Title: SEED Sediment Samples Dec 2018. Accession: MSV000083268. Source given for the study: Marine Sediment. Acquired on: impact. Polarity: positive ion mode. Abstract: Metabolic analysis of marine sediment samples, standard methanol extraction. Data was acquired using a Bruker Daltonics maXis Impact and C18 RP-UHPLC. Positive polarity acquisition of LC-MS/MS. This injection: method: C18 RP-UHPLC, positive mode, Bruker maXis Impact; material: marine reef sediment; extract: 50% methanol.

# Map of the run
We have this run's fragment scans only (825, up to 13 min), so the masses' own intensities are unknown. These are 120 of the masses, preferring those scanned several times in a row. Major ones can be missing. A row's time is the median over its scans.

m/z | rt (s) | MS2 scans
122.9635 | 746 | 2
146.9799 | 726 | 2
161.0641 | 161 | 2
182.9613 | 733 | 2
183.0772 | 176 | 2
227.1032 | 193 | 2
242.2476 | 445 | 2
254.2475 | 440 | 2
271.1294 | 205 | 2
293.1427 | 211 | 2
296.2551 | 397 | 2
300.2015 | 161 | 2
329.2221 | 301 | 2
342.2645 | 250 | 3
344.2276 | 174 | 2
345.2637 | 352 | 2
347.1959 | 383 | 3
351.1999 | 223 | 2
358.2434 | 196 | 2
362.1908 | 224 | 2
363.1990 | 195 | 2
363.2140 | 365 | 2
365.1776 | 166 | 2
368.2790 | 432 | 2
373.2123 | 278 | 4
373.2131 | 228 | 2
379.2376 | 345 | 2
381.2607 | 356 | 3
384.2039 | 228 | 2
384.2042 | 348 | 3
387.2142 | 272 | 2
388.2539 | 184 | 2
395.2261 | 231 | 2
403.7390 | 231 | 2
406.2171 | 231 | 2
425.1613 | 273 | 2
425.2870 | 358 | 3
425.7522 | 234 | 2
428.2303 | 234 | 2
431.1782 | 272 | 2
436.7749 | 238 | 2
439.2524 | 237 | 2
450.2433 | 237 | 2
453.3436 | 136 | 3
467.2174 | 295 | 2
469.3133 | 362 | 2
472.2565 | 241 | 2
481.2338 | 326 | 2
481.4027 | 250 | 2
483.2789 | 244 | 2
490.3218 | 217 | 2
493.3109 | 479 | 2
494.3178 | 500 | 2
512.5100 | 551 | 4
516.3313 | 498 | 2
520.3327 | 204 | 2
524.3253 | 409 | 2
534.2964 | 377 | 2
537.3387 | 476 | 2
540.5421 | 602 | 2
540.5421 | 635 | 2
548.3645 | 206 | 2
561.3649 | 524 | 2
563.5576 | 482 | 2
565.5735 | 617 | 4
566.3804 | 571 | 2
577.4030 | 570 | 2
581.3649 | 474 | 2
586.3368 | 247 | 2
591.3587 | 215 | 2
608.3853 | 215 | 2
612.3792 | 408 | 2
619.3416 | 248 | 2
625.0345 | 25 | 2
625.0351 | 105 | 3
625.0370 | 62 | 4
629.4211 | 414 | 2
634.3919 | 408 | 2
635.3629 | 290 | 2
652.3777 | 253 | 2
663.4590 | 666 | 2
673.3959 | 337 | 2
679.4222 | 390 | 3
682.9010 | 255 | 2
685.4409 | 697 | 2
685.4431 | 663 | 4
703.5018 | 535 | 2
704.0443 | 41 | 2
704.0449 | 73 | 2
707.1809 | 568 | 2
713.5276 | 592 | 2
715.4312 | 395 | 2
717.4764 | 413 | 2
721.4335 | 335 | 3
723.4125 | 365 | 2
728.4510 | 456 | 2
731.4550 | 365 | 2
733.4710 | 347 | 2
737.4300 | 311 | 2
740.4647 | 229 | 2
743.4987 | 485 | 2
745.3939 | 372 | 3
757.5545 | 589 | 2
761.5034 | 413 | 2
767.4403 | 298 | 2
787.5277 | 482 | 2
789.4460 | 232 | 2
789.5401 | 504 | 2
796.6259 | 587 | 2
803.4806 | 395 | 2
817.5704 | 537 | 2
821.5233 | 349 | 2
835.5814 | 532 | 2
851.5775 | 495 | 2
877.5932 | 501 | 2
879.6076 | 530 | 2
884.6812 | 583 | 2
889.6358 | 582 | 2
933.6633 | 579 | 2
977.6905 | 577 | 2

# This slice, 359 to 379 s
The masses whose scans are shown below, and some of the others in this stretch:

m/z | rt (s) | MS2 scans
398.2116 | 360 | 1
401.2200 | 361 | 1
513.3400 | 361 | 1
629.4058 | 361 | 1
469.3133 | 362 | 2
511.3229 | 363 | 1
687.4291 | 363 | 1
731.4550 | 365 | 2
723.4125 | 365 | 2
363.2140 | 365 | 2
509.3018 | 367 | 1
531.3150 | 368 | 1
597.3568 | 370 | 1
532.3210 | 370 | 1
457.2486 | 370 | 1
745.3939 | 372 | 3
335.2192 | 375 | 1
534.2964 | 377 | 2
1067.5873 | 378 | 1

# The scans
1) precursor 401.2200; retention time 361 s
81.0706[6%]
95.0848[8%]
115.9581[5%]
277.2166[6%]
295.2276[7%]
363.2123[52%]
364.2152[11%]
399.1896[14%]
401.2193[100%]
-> The ion is C24H30N2NaO2+. Another ion of the same compound would help confirm this.

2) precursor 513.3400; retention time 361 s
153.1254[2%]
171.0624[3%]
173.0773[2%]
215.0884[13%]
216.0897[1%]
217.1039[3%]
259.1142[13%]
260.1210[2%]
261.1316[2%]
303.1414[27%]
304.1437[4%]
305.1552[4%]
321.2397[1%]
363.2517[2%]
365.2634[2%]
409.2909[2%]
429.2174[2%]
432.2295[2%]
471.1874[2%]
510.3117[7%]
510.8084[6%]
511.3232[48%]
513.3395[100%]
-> Best ion formula, uncertain: C26H50NaO8+.

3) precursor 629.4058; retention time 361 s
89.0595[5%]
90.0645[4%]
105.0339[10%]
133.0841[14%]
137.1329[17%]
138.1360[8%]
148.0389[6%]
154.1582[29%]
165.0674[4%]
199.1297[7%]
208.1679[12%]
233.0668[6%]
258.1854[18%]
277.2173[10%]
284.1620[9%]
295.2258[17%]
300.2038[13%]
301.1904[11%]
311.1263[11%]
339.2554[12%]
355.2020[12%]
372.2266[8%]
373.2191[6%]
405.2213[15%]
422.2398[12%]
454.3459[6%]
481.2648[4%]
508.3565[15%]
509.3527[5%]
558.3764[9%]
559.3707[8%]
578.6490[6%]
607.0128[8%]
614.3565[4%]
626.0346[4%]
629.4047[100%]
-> C38H53N4O4+; most likely C38H52N4O4 as [M+H]+. No structure assigned. A better scan would help confirm this.
Peak formulas, by exact mass: 629.4047: C38H53N4O4+ (precursor); 509.3527: C35H45N2O+; 508.3565: C36H46NO+; 454.3459: C33H44N+; 372.2266: C21H30N3O3+; 355.2020: C24H25N3+•; 339.2554: C23H33NO+•; 311.1263: C19H19O4+; 301.1904: C18H25N2O2+; 295.2258: C18H31O3+; 284.1620: C16H20N4O+•; 258.1854: C17H24NO+; 233.0668: C10H9N4O3+; 208.1679: C11H20N4+•; 154.1582: C10H20N+; 148.0389: C8H6NO2+; 137.1329: C10H17+; 105.0339: C7H5O+

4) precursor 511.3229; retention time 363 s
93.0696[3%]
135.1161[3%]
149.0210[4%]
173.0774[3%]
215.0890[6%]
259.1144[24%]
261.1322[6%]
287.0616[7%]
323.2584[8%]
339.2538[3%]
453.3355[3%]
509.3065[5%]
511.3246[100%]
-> Fragments with one fitting formula: 135.1161 C10H15+, 93.0696 C7H9+.

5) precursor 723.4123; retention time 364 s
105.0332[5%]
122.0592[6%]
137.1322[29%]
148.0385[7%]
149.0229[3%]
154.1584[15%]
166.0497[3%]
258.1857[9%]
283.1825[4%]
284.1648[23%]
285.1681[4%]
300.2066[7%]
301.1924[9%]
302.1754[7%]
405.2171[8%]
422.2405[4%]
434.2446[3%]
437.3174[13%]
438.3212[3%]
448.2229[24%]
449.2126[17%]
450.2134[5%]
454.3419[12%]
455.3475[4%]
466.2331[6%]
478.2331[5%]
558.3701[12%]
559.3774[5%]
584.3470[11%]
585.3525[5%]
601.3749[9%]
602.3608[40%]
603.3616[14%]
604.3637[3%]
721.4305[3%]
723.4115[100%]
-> C43H55N4O6+; most likely C43H54N4O6 as [M+H]+. No structure assigned.
Peak formulas, by exact mass: 723.4115: C43H55N4O6+ (precursor); 602.3608: C41H48NO3+; 584.3470: C36H46N3O4+; 478.2331: C27H32N3O5+; 466.2331: C26H32N3O5+; 454.3419: C28H44N3O2+; 437.3174: C33H41+; 405.2171: C25H29N2O3+; 300.2066: C18H26N3O+; 166.0497: C8H8NO3+; 154.1584: C10H20N+; 149.0229: C8H5O3+; 148.0385: C8H6NO2+; 137.1322: C10H17+; 122.0592: C7H8NO+; 105.0332: C7H5O+

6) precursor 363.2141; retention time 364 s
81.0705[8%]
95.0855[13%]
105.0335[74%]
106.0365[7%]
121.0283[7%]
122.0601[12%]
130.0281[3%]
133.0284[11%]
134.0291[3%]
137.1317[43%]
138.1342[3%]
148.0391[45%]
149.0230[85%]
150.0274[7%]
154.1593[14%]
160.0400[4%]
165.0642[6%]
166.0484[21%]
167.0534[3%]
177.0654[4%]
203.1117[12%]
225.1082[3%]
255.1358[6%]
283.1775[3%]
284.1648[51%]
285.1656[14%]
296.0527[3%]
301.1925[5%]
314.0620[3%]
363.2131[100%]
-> Fragments with one fitting formula: 137.1317 C10H17+, 122.0601 C7H8NO+, 95.0855 C7H11+.

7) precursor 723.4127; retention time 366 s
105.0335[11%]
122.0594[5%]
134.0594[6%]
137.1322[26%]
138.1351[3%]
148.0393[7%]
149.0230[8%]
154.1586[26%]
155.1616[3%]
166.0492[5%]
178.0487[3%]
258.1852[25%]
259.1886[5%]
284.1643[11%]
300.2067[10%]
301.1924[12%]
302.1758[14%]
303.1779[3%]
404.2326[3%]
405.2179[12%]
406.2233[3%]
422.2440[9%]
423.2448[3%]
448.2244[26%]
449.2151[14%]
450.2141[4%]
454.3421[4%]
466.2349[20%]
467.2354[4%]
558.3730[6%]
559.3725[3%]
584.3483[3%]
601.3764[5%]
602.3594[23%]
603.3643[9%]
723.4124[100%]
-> C43H55N4O6+; most likely C43H54N4O6 as [M+H]+. No structure assigned.
Peak formulas, by exact mass: 723.4124: C43H55N4O6+ (precursor); 601.3764: C41H49N2O2+; 558.3730: C40H48NO+; 454.3421: C28H44N3O2+; 450.2141: C26H30N2O5+•; 405.2179: C28H27N3+•; 404.2326: C25H30N3O2+; 302.1758: C21H22N2+•; 300.2067: C18H26N3O+; 284.1643: C18H22NO2+; 258.1852: C17H24NO+; 178.0487: C9H8NO3+; 166.0492: C8H8NO3+; 154.1586: C10H20N+; 149.0230: C8H5O3+; 148.0393: C8H6NO2+; 137.1322: C10H17+; 134.0594: C8H8NO+; 122.0594: C7H8NO+; 105.0335: C7H5O+

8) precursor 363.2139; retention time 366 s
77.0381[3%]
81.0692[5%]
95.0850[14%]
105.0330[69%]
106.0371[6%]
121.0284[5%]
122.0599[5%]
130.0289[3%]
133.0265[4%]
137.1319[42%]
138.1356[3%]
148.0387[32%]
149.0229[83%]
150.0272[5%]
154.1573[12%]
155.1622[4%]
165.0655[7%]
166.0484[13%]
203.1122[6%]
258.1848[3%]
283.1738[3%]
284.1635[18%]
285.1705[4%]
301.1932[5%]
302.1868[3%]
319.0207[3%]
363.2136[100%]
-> Fragments with one fitting formula: 137.1319 C10H17+, 122.0599 C7H8NO+, 95.0850 C7H11+, 81.0692 C6H9+.

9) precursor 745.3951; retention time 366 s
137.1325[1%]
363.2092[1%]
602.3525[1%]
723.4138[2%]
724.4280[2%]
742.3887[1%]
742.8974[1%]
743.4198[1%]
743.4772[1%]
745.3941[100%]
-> Best ion formula, uncertain: C43H54N4NaO6+. Another ion of the same compound would help confirm this.

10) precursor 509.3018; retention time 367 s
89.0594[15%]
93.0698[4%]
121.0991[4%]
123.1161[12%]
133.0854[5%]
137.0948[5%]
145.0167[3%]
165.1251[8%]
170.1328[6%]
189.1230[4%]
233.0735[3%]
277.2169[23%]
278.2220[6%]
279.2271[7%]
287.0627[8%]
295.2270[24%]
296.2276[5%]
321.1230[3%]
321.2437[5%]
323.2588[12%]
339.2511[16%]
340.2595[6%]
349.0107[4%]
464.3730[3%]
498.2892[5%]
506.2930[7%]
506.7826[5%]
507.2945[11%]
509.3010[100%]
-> Fragments with one fitting formula: 123.1161 C9H15+, 93.0698 C7H9+, 89.0594 C4H9O2+. Often a marker: 89.0594 (polyethylene glycol unit); isomers are possible.

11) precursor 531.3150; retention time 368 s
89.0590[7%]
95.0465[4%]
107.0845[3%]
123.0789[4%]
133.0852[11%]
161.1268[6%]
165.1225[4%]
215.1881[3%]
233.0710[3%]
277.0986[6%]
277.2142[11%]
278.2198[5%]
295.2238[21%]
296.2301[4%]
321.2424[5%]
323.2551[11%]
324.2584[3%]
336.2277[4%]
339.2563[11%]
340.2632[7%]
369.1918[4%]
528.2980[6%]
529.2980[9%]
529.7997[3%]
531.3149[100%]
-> Fragments with one fitting formula: 165.1225 C6H17N2O3+, 89.0590 C4H9O2+. Often a marker: 89.0590 (polyethylene glycol unit); isomers are possible.

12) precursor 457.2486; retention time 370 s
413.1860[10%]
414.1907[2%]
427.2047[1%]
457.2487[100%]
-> The ion is C29H33N2O3+. Class: Benzopyrans.
Ranked candidates: CCN(CC)c1ccc2c(-c3ccccc3C(=O)OC)c3ccc(=[N+](CC)CC)cc-3oc2c1 as [M]+ (0.26); CCN(CC)c1ccc2c(c1)Oc1cc(N(CC)CC)ccc1C21OC(=O)c2cc(C)ccc21 as [M+H]+ (0.04); not listed (0.70)
Peak formulas, by exact mass: 457.2487: C29H33N2O3+ (precursor); 413.1860: C26H25N2O3+

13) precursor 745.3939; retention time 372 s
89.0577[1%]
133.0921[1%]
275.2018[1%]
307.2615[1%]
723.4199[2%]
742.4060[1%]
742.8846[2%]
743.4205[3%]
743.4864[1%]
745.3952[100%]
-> Best ion formula, uncertain: C43H54N4NaO6+. Another ion of the same compound would help confirm this.

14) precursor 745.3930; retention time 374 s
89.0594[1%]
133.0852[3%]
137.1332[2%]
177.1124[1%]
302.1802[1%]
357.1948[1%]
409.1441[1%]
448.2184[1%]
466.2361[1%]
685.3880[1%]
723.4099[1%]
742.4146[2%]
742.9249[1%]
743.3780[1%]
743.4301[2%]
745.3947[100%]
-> C43H54N4NaO6+; most likely C43H54N4O6 as [M+Na]+. No structure assigned. Another ion of the same compound would help confirm this.
Peak formulas, by exact mass: 745.3947: C43H54N4NaO6+ (precursor); 466.2361: C31H32NO3+; 448.2184: C24H31N3NaO4+; 409.1441: C28H17N4+; 357.1948: C24H25N2O+

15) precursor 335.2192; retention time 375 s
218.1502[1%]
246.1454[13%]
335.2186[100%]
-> The ion is C18H32NaO4+. Another ion of the same compound would help confirm this.

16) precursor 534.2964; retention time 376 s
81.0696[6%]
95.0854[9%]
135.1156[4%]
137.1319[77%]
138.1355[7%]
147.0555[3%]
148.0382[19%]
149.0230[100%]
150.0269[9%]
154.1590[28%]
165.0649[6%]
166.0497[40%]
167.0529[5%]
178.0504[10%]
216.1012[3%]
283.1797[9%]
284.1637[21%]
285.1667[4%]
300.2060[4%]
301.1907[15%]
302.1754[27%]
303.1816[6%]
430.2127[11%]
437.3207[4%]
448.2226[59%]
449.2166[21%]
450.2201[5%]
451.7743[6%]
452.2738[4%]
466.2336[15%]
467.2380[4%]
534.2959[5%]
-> Precursor loses C5H8 to 466.2336. Fragments with one fitting formula: 154.1590 C10H20N+, 137.1319 C10H17+, 95.0854 C7H11+, 81.0696 C6H9+. Candidate ion formulas, none certain: C31H40N3O5+ 0.20.

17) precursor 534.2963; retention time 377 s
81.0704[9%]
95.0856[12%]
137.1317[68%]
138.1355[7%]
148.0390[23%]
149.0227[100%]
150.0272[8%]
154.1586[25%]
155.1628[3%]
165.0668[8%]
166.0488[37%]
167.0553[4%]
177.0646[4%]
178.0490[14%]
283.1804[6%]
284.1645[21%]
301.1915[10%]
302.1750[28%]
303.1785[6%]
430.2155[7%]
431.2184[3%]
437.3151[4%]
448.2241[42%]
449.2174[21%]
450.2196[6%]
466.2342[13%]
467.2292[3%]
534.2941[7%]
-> Fragments with one fitting formula: 154.1586 C10H20N+, 137.1317 C10H17+, 95.0856 C7H11+.

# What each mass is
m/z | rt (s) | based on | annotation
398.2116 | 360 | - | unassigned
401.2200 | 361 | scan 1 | probably C24H30N2NaO2+
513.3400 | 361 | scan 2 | tentatively C26H50NaO8+, in a PEG-type series, so probably a contaminant
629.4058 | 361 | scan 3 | probably C38H52N4O4 [M+H]+
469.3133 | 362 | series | likely an ethoxylated polymer, in a series 44.026 Da apart in neutral mass
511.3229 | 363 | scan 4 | unassigned
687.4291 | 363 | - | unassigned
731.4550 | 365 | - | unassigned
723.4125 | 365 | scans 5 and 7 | probably C43H54N4O6 [M+H]+
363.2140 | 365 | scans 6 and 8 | unassigned
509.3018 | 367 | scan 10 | unassigned
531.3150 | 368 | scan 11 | unassigned
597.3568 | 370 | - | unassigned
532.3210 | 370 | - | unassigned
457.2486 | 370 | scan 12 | C29H33N2O3+
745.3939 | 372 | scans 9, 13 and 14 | probably C43H54N4O6 [M+Na]+
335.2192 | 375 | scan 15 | probably C18H32NaO4+
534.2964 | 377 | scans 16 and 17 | unassigned
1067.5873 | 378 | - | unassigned